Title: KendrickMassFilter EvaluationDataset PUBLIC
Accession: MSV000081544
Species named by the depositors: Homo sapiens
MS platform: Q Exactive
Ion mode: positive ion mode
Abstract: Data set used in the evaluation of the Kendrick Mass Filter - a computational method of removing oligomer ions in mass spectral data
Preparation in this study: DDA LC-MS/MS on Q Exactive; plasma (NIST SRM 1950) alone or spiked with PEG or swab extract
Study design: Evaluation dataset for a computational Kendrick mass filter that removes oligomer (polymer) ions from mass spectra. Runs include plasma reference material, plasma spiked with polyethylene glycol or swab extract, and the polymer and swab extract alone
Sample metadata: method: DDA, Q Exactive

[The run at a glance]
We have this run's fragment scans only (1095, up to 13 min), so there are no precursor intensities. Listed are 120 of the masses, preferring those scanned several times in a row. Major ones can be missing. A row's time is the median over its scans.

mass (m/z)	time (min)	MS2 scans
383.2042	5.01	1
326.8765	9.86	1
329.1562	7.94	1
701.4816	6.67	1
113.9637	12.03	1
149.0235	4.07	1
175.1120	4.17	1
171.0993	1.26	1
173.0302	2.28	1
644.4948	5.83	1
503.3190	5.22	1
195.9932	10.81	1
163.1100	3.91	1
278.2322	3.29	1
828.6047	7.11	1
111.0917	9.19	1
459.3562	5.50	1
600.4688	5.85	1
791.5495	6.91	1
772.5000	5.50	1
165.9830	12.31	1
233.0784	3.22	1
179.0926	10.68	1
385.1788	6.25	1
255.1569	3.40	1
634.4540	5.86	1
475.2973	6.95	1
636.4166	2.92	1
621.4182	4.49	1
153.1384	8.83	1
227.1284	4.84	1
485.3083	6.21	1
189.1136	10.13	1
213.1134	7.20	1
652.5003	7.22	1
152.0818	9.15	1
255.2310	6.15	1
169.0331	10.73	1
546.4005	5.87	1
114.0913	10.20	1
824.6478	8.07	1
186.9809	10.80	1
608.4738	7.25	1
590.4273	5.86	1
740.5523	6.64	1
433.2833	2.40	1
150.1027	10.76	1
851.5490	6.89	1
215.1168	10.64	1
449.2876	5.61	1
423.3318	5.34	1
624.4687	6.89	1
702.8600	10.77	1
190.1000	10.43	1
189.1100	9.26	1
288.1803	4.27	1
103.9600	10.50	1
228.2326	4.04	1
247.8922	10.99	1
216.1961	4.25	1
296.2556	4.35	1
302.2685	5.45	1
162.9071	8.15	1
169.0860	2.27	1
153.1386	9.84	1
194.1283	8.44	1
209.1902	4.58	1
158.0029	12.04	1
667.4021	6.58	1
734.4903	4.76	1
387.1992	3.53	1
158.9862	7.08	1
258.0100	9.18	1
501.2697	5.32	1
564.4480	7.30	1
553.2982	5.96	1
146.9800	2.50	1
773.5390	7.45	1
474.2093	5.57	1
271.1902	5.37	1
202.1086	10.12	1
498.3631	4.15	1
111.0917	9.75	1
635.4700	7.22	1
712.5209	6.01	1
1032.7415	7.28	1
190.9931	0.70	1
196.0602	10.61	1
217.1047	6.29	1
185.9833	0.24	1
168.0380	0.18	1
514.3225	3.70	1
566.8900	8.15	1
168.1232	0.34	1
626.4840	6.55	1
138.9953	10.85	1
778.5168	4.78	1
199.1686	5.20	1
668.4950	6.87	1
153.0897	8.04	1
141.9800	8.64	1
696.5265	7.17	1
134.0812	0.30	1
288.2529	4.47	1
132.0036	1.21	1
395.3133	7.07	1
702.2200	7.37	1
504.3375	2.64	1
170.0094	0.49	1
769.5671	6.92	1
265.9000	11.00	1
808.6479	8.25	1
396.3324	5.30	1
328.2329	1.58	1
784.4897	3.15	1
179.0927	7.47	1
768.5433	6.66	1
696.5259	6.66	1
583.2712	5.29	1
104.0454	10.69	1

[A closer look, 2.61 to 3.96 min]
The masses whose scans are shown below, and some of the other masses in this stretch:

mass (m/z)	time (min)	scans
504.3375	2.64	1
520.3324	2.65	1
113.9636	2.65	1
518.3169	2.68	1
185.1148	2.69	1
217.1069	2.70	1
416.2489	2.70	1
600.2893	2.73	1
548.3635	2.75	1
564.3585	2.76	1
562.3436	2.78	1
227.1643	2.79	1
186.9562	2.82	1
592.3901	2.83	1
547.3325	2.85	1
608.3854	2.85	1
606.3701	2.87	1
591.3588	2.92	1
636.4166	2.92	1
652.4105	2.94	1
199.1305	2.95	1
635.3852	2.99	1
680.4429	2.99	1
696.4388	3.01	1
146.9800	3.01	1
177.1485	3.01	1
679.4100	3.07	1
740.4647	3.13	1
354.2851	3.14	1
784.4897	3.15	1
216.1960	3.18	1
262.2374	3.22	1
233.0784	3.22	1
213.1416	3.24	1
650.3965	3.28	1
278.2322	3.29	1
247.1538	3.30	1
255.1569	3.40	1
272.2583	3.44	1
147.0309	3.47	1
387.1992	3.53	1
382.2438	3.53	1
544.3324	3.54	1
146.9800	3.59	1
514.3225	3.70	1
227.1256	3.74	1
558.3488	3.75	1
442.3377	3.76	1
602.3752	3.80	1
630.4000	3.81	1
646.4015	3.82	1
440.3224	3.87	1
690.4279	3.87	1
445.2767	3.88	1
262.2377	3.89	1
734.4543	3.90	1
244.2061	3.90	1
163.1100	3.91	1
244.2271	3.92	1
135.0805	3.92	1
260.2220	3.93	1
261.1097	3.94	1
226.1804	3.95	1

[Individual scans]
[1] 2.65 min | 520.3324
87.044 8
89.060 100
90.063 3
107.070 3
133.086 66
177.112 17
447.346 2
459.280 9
undecaethylene glycol, C22H46O12, [M+NH4]+, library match (level 2). SMILES O(CCOCCOCCOCCO)CCOCCOCCOCCOCCOCCOCCO. Class: Organic oxygen compounds > Organooxygen compounds.
Peak assignments:
- 87.044: C4H7O2+
- 89.060: C4H9O2+
- 133.086: C6H13O3+
- 177.112: C8H17O4+

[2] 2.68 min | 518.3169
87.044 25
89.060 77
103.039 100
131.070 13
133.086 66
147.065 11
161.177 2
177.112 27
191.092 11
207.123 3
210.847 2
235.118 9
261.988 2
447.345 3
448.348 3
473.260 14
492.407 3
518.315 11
C22H48NO12+; most likely C22H44O12 as [M+NH4]+. No structure assigned. Likely class: Carboxylic acids and derivatives.
Peak assignments:
- 87.044: C4H7O2+
- 89.060: C4H9O2+
- 103.039: C4H7O3+
- 131.070: C6H11O3+
- 133.086: C6H13O3+
- 147.065: C6H11O4+
- 177.112: C8H17O4+
- 191.092: C8H15O5+
- 235.118: C10H19O6+
- 473.260: C20H41O12+ (C2H7N lost)
- 518.315: C22H48NO12+ (precursor)
Structure candidates for C22H44O12 [M+NH4]+, most likely first:
- CCOC(=O)COCCOCCOCCOCCOCCOCCOCCOCCOCCO (in silico), p=0.20
- COC(=O)CCOCCOCCOCCOCCOCCOCCOCCOCCOCCO, p=0.03
- not listed, p=0.77

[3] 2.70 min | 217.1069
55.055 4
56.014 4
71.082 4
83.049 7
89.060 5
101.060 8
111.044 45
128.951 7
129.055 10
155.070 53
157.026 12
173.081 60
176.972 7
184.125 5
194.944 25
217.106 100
Tentatively Lactone G (AA-DEG), O=C1CCCCC(=O)OCCOCCO1 (C10H16O5, [M+H]+).
Peak assignments:
- 55.055: C4H7+
- 83.049: C5H7O+
- 89.060: C4H9O2+
- 101.060: C5H9O2+
- 111.044: C6H7O2+
- 129.055: C6H9O3+ (C4H8O2 lost)
- 155.070: C8H11O3+ (C2H6O2 lost)
- 173.081: C8H13O4+ (C2H4O lost)
- 217.106: C10H17O5+ (precursor)
Structure candidates for C10H16O5 [M+H]+, most likely first:
- Lactone G (AA-DEG), O=C1CCCCC(=O)OCCOCCO1, p=0.60
- not listed, p=0.40

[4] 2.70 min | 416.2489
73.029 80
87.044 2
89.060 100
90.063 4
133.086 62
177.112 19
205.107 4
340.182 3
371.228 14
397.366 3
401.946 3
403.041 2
C17H38NO10+; most likely C17H34O10 as [M+NH4]+. No structure assigned. Likely class: Carboxylic acids and derivatives.
Peak assignments:
- 73.029: C3H5O2+
- 89.060: C4H9O2+
- 133.086: C6H13O3+
- 177.112: C8H17O4+
- 205.107: C9H17O5+
- 371.228: C16H35O9+ (CH3NO lost)
Structure candidates for C17H34O10 [M+NH4]+, most likely first:
- O=COCCOCCOCCOCCOCCOCCOCCOCCO (in silico), p=0.21
- not listed, p=0.79

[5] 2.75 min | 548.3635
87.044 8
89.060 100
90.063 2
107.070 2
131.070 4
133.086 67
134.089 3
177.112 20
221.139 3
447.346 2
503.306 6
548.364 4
C24H54NO12+; most likely C24H50O12 as [M+NH4]+. No structure assigned. Likely class: Organooxygen compounds.
Peak assignments:
- 87.044: C4H7O2+
- 89.060: C4H9O2+
- 133.086: C6H13O3+
- 177.112: C8H17O4+
- 503.306: C22H47O12+ (C2H7N lost)
- 548.364: C24H54NO12+ (precursor)
Structure candidates for C24H50O12 [M+NH4]+, most likely first:
- CCOCCOCCOCCOCCOCCOCCOCCOCCOCCOCCOCCO (in silico), p=0.13
- not listed, p=0.87

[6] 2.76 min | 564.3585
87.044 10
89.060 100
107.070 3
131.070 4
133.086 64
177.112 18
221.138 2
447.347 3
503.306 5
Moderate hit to dodecaethylene glycol, C(COCCOCCOCCOCCOCCOCCOCCOCCOCCOCCO)OCCO; C24H50O13 as [M+NH4]+. The formula is firmer than the structure. Belongs to Organic oxygen compounds > Organooxygen compounds.
Peak assignments:
- 87.044: C4H7O2+
- 89.060: C4H9O2+
- 131.070: C6H11O3+
- 133.086: C6H13O3+
- 177.112: C8H17O4+
- 221.138: C10H21O5+
- 503.306: C22H47O12+ (C2H7NO lost)

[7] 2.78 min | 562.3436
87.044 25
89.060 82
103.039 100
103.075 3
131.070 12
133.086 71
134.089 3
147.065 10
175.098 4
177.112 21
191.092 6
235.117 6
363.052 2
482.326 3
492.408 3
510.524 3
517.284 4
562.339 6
C24H52NO13+; most likely C24H48O13 as [M+NH4]+. No structure assigned. Likely class: Carboxylic acids and derivatives.
Peak assignments:
- 87.044: C4H7O2+
- 89.060: C4H9O2+
- 103.039: C4H7O3+
- 131.070: C6H11O3+
- 133.086: C6H13O3+
- 147.065: C6H11O4+
- 177.112: C8H17O4+
- 191.092: C8H15O5+
- 235.117: C10H19O6+
- 562.339: C24H52NO13+ (precursor)
Structure candidates for C24H48O13 [M+NH4]+, most likely first:
- CCOC(=O)COCCOCCOCCOCCOCCOCCOCCOCCOCCOCCO (in silico), p=0.19
- COC(=O)CCOCCOCCOCCOCCOCCOCCOCCOCCOCCOCCO, p=0.03
- not listed, p=0.78

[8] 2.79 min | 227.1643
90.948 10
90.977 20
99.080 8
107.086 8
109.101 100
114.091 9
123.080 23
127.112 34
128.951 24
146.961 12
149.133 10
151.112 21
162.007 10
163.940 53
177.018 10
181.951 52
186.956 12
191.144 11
Ion formula probably C13H23O3+. The call may need more than this one scan.
Peak assignments:
- 99.080: C6H11O+
- 107.086: C8H11+
- 109.101: C8H13+
- 123.080: C8H11O+
- 127.112: C8H15O+
- 149.133: C11H17+ (C2H6O3 lost)
- 151.112: C10H15O+ (C3H8O2 lost)
- 191.144: C13H19O+ (2 H2O lost)
Structure candidates for C13H22O3 [M+H]+, most likely first:
- 6,6-dimethyl-2,5,10-undecanetrione, CC(=O)CCCC(C)(C)C(=O)CCC(C)=O, p=0.14
- not listed, p=0.86

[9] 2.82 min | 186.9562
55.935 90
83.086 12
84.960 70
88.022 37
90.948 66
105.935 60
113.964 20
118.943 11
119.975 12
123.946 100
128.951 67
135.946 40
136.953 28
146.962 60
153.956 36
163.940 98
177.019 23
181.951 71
Likely inorganic or metal-containing ion.

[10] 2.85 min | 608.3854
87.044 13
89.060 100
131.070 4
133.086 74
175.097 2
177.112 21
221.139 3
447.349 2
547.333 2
Formula C26H54O14, ion [M+NH4]+. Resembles HO-PEG13-OH (OCCOCCOCCOCCOCCOCCOCCOCCOCCOCCOCCOCCOCCO) but not peak for peak; possibly an isomer.
Peak assignments:
- 87.044: C4H7O2+
- 89.060: C4H9O2+
- 133.086: C6H13O3+
- 177.112: C8H17O4+
- 221.139: C10H21O5+

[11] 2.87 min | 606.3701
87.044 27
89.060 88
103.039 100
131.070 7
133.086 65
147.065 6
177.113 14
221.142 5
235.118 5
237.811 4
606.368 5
C26H56NO14+; most likely C26H52O14 as [M+NH4]+. No structure assigned.
Peak assignments:
- 87.044: C4H7O2+
- 89.060: C4H9O2+
- 103.039: C4H7O3+
- 131.070: C6H11O3+
- 133.086: C6H13O3+
- 147.065: C6H11O4+
- 177.113: C8H17O4+
- 235.118: C10H19O6+
- 606.368: C26H56NO14+ (precursor)
Structure candidates for C26H52O14 [M+NH4]+, most likely first:
- CCOC(=O)COCCOCCOCCOCCOCCOCCOCCOCCOCCOCCOCCO (in silico), p=0.11
- COC(=O)CCOCCOCCOCCOCCOCCOCCOCCOCCOCCOCCOCCO, p=0.06
- not listed, p=0.83

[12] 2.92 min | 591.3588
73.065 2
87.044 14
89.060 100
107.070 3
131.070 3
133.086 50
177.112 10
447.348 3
Appears at about the same time as scan 10, and together they fit one molecule, C26H54O14, as [M+NH4]+ there and [M+H]+ here. HO-PEG13-OH, C26H54O14, [M+H]+, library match (level 2). SMILES OCCOCCOCCOCCOCCOCCOCCOCCOCCOCCOCCOCCOCCO.
Peak assignments:
- 87.044: C4H7O2+
- 89.060: C4H9O2+
- 131.070: C6H11O3+
- 133.086: C6H13O3+
- 177.112: C8H17O4+

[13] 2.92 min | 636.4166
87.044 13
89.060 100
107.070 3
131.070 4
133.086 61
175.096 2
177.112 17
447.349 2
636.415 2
C28H62NO14+; most likely C28H58O14 as [M+NH4]+. No structure assigned. Likely class: Organooxygen compounds.
Peak assignments:
- 87.044: C4H7O2+
- 89.060: C4H9O2+
- 131.070: C6H11O3+
- 133.086: C6H13O3+
- 177.112: C8H17O4+
- 636.415: C28H62NO14+ (precursor)
Structure candidates for C28H58O14 [M+NH4]+, most likely first:
- CCOCCOCCOCCOCCOCCOCCOCCOCCOCCOCCOCCOCCOCCO, p=0.19
- OCCOCCOCCOCCOCCOCCOCCCCOCCOCCOCCOCCOCCOCCO (in silico), p=0.13
- not listed, p=0.68

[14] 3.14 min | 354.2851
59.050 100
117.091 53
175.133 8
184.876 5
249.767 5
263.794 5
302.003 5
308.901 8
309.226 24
C17H40NO6+; most likely C17H36O6 as [M+NH4]+. No structure assigned. Likely class: Organooxygen compounds.
Peak assignments:
- 59.050: C3H7O+
- 117.091: C6H13O2+
- 175.133: C9H19O3+
Structure candidates for C17H36O6 [M+NH4]+, most likely first:
- CCOCC(C)OCC(C)OCC(C)OCC(C)OCC(C)O, p=0.46
- CCOC(C)COC(C)COC(C)COC(C)COC(C)CO, p=0.29
- not listed, p=0.25

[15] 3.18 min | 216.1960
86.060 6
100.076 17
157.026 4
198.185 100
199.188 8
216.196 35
C12H26NO2+; most likely C12H25NO2 as [M+H]+. No structure assigned.
Peak assignments:
- 86.060: C4H8NO+
- 100.076: C5H10NO+
- 198.185: C12H24NO+ (H2O lost)
- 216.196: C12H26NO2+ (precursor)

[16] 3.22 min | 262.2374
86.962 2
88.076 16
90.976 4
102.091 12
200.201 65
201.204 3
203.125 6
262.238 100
Tentatively 2-[2-(2-hydroxyethoxy)ethyl-octylamino]ethanol, CCCCCCCCN(CCO)CCOCCO (C14H31NO3, [M+H]+). Likely class: Organonitrogen compounds.
Peak assignments:
- 88.076: C4H10NO+
- 102.091: C5H12NO+
- 200.201: C12H26NO+ (C2H6O2 lost)
- 262.238: C14H32NO3+ (precursor)
Structure candidates for C14H31NO3 [M+H]+, most likely first:
- 2-[2-(2-hydroxyethoxy)ethyl-octylamino]ethanol, CCCCCCCCN(CCO)CCOCCO, p=0.69
- not listed, p=0.31

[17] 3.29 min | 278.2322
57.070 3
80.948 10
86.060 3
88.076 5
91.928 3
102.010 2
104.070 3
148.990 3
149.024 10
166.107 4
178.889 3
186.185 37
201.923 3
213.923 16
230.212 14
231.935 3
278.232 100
Fragments with one fitting formula: 166.107 C6H16NO4+, 104.070 C4H10NO2+, 88.076 C4H10NO+, 57.070 C4H9+.

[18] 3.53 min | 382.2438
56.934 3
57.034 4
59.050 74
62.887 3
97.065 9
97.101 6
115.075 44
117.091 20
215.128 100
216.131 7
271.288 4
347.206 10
Ion formula probably C17H36NO8+. The call may need more than this one scan.
Peak assignments:
- 59.050: C3H7O+
- 97.065: C6H9O+
- 97.101: C7H13+
- 115.075: C6H11O2+
- 117.091: C6H13O2+
- 347.206: C17H31O7+ (H2O + NH3 lost)

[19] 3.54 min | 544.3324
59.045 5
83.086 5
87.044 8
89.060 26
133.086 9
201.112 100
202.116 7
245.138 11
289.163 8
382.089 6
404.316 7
Tentatively O=C(CCCCCCC(=O)OCCOCCOCCOCCO)OCCOCCOCCOCCO (C24H46O12, [M+NH4]+).
Peak assignments:
- 83.086: C6H11+
- 87.044: C4H7O2+
- 89.060: C4H9O2+
- 133.086: C6H13O3+
- 201.112: C10H17O4+
- 245.138: C12H21O5+
Structure candidates for C24H46O12 [M+NH4]+, most likely first:
- O=C(CCCCCCC(=O)OCCOCCOCCOCCO)OCCOCCOCCOCCO, p=0.59
- not listed, p=0.41

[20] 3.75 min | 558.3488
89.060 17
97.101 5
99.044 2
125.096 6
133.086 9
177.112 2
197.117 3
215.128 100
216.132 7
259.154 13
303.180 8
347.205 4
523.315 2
C25H52NO12+; most likely C25H48O12 as [M+NH4]+. No structure assigned.
Peak assignments:
- 89.060: C4H9O2+
- 97.101: C7H13+
- 125.096: C8H13O+
- 133.086: C6H13O3+
- 215.128: C11H19O4+
- 259.154: C13H23O5+
- 303.180: C15H27O6+
Structure candidates for C25H48O12 [M+NH4]+, most likely first:
- O=C(O)CCCCCCCC(=O)OCCOCCOCCOCCOCCOCCOCCOCCO (in silico), p=0.13
- O=C(CCCCCCCC(=O)OCCOCCOCCOCCO)OCCOCCOCCOCCO (in silico), p=0.09
- not listed, p=0.78

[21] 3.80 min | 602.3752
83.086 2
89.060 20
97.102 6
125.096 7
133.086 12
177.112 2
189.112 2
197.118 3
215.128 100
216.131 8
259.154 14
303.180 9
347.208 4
C27H56NO13+; most likely C27H52O13 as [M+NH4]+. No structure assigned.
Peak assignments:
- 89.060: C4H9O2+
- 97.102: C7H13+
- 125.096: C8H13O+
- 133.086: C6H13O3+
- 215.128: C11H19O4+
- 259.154: C13H23O5+
- 303.180: C15H27O6+
Structure candidates for C27H52O13 [M+NH4]+, most likely first:
- O=C(O)CCCCCCCC(=O)OCCOCCOCCOCCOCCOCCOCCOCCOCCO (in silico), p=0.15
- O=C(CCCCCCCC(=O)OCCOCCOCCOCCOCCO)OCCOCCOCCOCCO (in silico), p=0.07
- not listed, p=0.78

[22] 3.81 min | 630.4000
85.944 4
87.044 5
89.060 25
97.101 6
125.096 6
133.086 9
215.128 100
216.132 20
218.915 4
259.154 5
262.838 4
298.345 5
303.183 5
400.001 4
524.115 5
Tentative formulas, best first: C36H56NO8+, score 0.68. The first would be C36H55NO8 as [M+H]+. Assuming C36H56NO8+: fragments: 259.154 C13H23O5+, 215.128 C11H19O4+, 125.096 C8H13O+, 97.101 C7H13+, 87.044 C4H7O2+.

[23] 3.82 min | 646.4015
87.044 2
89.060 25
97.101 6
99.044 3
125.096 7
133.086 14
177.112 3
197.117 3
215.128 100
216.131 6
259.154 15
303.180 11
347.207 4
C29H60NO14+; most likely C29H56O14 as [M+NH4]+. No structure assigned.
Peak assignments:
- 89.060: C4H9O2+
- 97.101: C7H13+
- 125.096: C8H13O+
- 133.086: C6H13O3+
- 215.128: C11H19O4+
- 259.154: C13H23O5+
- 303.180: C15H27O6+
- 347.207: C17H31O7+
Structure candidates for C29H56O14 [M+NH4]+, most likely first:
- O=C(O)CCCCCCCC(=O)OCCOCCOCCOCCOCCOCCOCCOCCOCCOCCO (in silico), p=0.16
- not listed, p=0.84

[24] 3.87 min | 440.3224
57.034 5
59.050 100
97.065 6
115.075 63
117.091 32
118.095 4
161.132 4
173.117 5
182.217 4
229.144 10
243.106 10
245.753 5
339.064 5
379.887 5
C21H46NO8+; most likely C21H42O8 as [M+NH4]+. No structure assigned. Likely class: Organooxygen compounds.
Peak assignments:
- 57.034: C3H5O+
- 59.050: C3H7O+
- 97.065: C6H9O+
- 115.075: C6H11O2+
- 117.091: C6H13O2+
- 161.132: C12H17+
- 173.117: C9H17O3+
- 229.144: C12H21O4+
Structure candidates for C21H42O8 [M+NH4]+, most likely first:
- CC(O)COC(C)COC(C)COC(C)COC(C)COC(C)COCC1CO1 (in silico), p=0.10
- CC(=O)COC(C)COC(C)COC(C)COC(C)COC(C)COC(C)CO (in silico), p=0.03
- not listed, p=0.87

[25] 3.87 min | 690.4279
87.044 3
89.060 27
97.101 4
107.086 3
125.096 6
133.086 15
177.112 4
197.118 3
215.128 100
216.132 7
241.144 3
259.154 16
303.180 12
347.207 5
C31H64NO15+; most likely C31H60O15 as [M+NH4]+. No structure assigned.
Peak assignments:
- 89.060: C4H9O2+
- 125.096: C8H13O+
- 133.086: C6H13O3+
- 177.112: C8H17O4+
- 215.128: C11H19O4+
- 259.154: C13H23O5+
- 303.180: C15H27O6+
- 347.207: C17H31O7+
Structure candidates for C31H60O15 [M+NH4]+, most likely first:
- O=C(O)CCCCCCCC(=O)OCCOCCOCCOCCOCCOCCOCCOCCOCCOCCOCCO (in silico), p=0.20
- not listed, p=0.80

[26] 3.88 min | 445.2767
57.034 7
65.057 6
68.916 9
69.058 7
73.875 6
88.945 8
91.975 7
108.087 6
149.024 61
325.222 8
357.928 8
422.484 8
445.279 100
Comes out with scan 24, and together they fit one molecule, C21H42O8, as [M+NH4]+ there and [M+Na]+ here. The ion is then C21H42NaO8+.
Peak assignments:
- 57.034: C3H5O+
- 149.024: C8H5O3+
- 325.222: C15H33O7+
- 445.279: C21H42NaO8+ (precursor)

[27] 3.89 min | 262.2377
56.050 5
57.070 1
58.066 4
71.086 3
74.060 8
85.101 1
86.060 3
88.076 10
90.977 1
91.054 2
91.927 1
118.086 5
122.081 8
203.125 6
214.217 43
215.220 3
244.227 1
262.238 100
The ion is C14H32NO3+.
Peak assignments:
- 56.050: C3H6N+
- 58.066: C3H8N+
- 71.086: C5H11+
- 74.060: C3H8NO+
- 86.060: C4H8NO+
- 88.076: C4H10NO+
- 91.054: C7H7+
- 118.086: C5H12NO2+
- 122.081: C4H12NO3+
- 214.217: C13H28NO+ (CH4O2 lost)
- 262.238: C14H32NO3+ (precursor)

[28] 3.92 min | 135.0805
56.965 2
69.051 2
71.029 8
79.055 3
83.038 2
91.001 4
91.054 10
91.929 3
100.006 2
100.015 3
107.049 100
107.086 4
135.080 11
The ion is C9H11O+.
Peak assignments:
- 91.054: C7H7+ (C2H4O lost)
- 107.049: C7H7O+ (C2H4 lost)
- 107.086: C8H11+ (CO lost)
- 135.080: C9H11O+ (precursor)

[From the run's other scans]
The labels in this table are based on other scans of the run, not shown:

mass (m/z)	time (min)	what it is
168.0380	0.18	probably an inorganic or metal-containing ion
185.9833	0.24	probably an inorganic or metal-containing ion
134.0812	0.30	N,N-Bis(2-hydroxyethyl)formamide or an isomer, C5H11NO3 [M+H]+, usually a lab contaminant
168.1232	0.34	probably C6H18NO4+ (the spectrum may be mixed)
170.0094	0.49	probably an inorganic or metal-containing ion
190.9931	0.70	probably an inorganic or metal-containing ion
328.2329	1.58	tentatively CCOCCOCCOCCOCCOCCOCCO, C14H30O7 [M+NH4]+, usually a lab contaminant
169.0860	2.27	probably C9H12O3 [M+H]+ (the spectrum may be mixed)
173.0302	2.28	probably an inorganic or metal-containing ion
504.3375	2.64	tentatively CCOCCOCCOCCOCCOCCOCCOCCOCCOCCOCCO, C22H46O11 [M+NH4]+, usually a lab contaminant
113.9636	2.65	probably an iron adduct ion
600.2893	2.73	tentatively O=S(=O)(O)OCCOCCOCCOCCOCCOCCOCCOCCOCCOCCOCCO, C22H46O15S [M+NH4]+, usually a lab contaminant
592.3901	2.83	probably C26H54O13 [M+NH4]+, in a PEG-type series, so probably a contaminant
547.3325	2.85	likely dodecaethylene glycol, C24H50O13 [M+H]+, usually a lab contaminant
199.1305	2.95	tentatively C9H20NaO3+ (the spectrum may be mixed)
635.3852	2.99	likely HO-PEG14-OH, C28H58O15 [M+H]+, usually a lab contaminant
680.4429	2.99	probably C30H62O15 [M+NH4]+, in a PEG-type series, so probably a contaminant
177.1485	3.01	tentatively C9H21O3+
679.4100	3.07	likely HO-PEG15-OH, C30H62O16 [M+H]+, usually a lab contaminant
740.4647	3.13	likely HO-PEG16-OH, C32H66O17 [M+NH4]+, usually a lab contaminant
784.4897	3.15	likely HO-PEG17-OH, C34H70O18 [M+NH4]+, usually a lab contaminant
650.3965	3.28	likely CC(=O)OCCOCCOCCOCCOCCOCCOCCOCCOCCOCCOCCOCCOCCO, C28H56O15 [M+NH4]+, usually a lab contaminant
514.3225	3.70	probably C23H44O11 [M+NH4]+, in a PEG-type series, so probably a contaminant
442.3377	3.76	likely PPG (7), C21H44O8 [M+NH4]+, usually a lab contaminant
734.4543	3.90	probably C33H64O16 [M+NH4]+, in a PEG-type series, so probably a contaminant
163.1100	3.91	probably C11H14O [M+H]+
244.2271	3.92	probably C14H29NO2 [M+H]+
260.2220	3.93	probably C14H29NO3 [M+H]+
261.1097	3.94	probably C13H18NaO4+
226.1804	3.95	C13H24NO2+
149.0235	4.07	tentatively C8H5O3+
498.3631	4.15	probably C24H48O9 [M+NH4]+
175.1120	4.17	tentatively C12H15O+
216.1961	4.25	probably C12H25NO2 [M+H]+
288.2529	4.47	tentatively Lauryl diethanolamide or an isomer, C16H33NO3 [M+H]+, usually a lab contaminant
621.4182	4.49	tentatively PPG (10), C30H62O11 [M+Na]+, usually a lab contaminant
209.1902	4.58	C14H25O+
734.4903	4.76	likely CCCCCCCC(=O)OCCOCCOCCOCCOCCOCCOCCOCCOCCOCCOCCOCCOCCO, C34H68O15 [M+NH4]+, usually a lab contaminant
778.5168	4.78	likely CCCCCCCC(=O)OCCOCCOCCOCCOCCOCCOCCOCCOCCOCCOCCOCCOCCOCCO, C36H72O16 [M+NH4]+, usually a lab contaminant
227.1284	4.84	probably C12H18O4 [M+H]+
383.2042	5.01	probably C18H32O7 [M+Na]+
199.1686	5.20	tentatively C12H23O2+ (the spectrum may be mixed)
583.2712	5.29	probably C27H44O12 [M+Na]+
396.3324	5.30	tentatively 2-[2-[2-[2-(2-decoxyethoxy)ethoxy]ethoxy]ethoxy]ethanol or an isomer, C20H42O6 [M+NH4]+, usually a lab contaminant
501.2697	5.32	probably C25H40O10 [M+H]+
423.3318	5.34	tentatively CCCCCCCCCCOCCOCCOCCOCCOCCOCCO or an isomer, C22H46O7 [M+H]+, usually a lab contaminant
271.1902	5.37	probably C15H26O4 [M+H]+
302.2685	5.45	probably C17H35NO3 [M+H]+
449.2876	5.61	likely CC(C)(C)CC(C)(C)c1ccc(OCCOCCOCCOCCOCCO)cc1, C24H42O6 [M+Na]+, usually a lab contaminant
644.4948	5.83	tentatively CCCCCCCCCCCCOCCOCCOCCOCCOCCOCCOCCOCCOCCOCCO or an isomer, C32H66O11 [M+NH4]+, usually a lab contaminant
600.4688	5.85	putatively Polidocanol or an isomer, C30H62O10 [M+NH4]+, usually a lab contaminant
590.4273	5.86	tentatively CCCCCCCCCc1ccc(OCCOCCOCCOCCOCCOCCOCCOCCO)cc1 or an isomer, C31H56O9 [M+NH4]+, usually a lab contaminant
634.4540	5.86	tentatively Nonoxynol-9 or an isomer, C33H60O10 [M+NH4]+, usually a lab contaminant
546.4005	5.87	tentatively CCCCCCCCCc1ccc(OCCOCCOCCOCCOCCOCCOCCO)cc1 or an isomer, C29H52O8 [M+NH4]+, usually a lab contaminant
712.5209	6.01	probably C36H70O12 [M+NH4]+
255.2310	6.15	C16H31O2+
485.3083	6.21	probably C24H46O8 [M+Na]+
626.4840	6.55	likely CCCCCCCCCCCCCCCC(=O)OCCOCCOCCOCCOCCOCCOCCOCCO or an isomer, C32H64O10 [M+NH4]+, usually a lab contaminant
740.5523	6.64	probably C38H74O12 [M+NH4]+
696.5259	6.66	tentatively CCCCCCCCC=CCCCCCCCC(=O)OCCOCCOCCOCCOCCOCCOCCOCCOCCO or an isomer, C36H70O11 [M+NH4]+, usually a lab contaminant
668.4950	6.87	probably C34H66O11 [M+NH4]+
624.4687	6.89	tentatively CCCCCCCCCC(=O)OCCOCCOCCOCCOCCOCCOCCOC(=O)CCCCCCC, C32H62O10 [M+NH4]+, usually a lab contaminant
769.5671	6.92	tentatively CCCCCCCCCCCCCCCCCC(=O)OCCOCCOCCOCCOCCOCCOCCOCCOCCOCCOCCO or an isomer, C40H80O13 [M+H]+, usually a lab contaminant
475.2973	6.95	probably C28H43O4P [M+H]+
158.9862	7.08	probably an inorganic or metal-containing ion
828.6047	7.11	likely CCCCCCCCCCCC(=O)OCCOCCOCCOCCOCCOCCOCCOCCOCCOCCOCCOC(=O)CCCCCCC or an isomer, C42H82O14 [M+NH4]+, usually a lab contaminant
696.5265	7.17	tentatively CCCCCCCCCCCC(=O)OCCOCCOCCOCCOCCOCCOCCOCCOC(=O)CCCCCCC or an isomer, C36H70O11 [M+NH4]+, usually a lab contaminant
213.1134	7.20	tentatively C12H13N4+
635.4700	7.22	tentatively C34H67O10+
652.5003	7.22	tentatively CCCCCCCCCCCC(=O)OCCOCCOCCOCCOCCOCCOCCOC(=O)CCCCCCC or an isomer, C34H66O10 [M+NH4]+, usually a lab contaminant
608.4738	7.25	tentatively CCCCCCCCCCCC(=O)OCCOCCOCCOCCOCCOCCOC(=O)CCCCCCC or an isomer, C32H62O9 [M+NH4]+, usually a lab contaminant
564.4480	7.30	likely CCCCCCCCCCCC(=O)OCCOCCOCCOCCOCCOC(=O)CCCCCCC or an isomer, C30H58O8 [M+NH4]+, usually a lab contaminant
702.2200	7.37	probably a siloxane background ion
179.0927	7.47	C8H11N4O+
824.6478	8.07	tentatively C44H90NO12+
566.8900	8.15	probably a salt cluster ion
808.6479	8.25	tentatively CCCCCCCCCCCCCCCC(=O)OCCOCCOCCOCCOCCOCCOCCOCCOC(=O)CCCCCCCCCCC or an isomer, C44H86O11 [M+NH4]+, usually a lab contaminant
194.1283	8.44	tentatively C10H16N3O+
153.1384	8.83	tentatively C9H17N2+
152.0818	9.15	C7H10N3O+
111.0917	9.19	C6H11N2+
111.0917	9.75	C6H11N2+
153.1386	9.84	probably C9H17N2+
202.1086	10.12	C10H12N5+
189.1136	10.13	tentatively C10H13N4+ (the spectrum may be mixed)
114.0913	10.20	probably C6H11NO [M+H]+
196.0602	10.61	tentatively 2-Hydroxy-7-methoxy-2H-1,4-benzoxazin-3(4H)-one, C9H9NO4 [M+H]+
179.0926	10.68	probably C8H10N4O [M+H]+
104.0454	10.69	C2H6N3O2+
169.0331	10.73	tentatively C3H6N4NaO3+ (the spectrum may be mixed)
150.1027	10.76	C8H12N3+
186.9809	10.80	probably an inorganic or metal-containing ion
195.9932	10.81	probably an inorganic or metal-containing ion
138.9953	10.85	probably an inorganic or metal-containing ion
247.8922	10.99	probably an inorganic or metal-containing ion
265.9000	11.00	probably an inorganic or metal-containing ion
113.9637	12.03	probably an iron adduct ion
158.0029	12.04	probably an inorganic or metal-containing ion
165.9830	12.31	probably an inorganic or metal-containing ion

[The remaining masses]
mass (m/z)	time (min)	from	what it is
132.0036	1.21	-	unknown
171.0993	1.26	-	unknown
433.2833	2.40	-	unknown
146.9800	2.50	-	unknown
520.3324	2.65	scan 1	putatively undecaethylene glycol, C22H46O12 [M+NH4]+, usually a lab contaminant
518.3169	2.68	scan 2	probably C22H44O12 [M+NH4]+, in a PEG-type series, so probably a contaminant
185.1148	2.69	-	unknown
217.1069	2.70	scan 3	tentatively Lactone G (AA-DEG), C10H16O5 [M+H]+, usually a lab contaminant
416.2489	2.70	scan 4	probably C17H34O10 [M+NH4]+
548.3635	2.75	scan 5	probably C24H50O12 [M+NH4]+, in a PEG-type series, so probably a contaminant
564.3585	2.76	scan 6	tentatively dodecaethylene glycol or an isomer, C24H50O13 [M+NH4]+, usually a lab contaminant
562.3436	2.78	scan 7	probably C24H48O13 [M+NH4]+, in a PEG-type series, so probably a contaminant
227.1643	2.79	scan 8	tentatively C13H23O3+
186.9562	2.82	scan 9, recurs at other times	probably an inorganic or metal-containing ion (perhaps background, or a peak's tail)
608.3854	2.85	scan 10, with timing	probably [M+NH4]+ of the molecule that gives 591.3588 (putatively HO-PEG13-OH), usually a lab contaminant
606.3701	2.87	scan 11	probably C26H52O14 [M+NH4]+, in a PEG-type series, so probably a contaminant
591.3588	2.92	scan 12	putatively HO-PEG13-OH, C26H54O14 [M+H]+, usually a lab contaminant
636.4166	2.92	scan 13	probably C28H58O14 [M+NH4]+, in a PEG-type series, so probably a contaminant
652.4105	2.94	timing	probably [M+NH4]+ of the molecule that gives 635.3852 (likely HO-PEG14-OH), usually a lab contaminant
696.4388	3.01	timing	probably [M+NH4]+ of the molecule that gives 679.4100 (likely HO-PEG15-OH), usually a lab contaminant
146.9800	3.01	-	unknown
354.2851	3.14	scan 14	probably C17H36O6 [M+NH4]+
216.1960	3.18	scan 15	probably C12H25NO2 [M+H]+
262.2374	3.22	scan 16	tentatively 2-[2-(2-hydroxyethoxy)ethyl-octylamino]ethanol, C14H31NO3 [M+H]+, usually a lab contaminant
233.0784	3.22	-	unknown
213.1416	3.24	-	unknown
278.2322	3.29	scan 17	unknown
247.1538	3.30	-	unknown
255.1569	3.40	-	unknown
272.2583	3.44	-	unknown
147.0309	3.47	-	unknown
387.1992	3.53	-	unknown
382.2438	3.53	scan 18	tentatively C17H36NO8+
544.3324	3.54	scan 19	tentatively O=C(CCCCCCC(=O)OCCOCCOCCOCCO)OCCOCCOCCOCCO, C24H46O12 [M+NH4]+, usually a lab contaminant
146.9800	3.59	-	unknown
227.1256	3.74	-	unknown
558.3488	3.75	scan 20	probably C25H48O12 [M+NH4]+, in a PEG-type series, so probably a contaminant
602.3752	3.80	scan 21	probably C27H52O13 [M+NH4]+, in a PEG-type series, so probably a contaminant
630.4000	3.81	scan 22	unknown
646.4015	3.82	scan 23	probably C29H56O14 [M+NH4]+, in a PEG-type series, so probably a contaminant
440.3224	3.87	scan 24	probably C21H42O8 [M+NH4]+
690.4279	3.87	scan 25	probably C31H60O15 [M+NH4]+, in a PEG-type series, so probably a contaminant
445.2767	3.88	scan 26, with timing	probably [M+Na]+ of the molecule that gives 440.3224 (C21H42O8)
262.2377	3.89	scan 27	C14H32NO3+
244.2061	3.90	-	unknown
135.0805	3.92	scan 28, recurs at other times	C9H11O+ (perhaps background, or a peak's tail)
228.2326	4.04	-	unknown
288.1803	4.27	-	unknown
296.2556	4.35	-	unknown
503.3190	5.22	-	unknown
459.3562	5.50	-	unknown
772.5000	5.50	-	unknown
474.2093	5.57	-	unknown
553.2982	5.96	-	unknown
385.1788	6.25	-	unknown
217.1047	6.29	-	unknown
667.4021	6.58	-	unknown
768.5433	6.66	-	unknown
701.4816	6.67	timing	probably [M+Na]+ of the molecule that gives 696.5259 (C36H70O11), usually a lab contaminant
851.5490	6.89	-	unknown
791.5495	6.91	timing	probably [M+Na]+ of the molecule that gives 769.5671 (C40H80O13), usually a lab contaminant
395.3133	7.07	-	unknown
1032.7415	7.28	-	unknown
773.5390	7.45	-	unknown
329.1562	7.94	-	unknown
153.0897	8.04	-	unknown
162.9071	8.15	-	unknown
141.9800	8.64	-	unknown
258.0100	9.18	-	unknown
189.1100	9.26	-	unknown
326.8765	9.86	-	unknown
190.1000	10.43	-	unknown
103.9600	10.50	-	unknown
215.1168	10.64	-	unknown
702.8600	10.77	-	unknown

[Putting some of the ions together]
- At 2.92 min, 2 masses probably come from one molecule, putatively HO-PEG13-OH (C26H54O14), usually a lab contaminant: 591.3588 [M+H]+ and 608.3854 [M+NH4]+.
- At 2.99 min, 2 masses probably come from one molecule, likely HO-PEG14-OH (C28H58O15), usually a lab contaminant: 635.3852 [M+H]+ and 652.4105 [M+NH4]+.
- At 3.07 min, 2 masses probably come from one molecule, likely HO-PEG15-OH (C30H62O16), usually a lab contaminant: 679.4100 [M+H]+ and 696.4388 [M+NH4]+.
- At 3.87 min, 2 masses probably come from one molecule, C21H42O8: 440.3224 [M+NH4]+ and 445.2767 [M+Na]+.
- At 6.66 min, 2 masses probably come from one molecule, tentatively CCCCCCCCC=CCCCCCCCC(=O)OCCOCCOCCOCCOCCOCCOCCOCCOCCO or an isomer (C36H70O11), usually a lab contaminant: 696.5259 [M+NH4]+ and 701.4816 [M+Na]+.
- At 6.92 min, 2 masses probably come from one molecule, tentatively CCCCCCCCCCCCCCCCCC(=O)OCCOCCOCCOCCOCCOCCOCCOCCOCCOCCOCCO or an isomer (C40H80O13), usually a lab contaminant: 769.5671 [M+H]+ and 791.5495 [M+Na]+.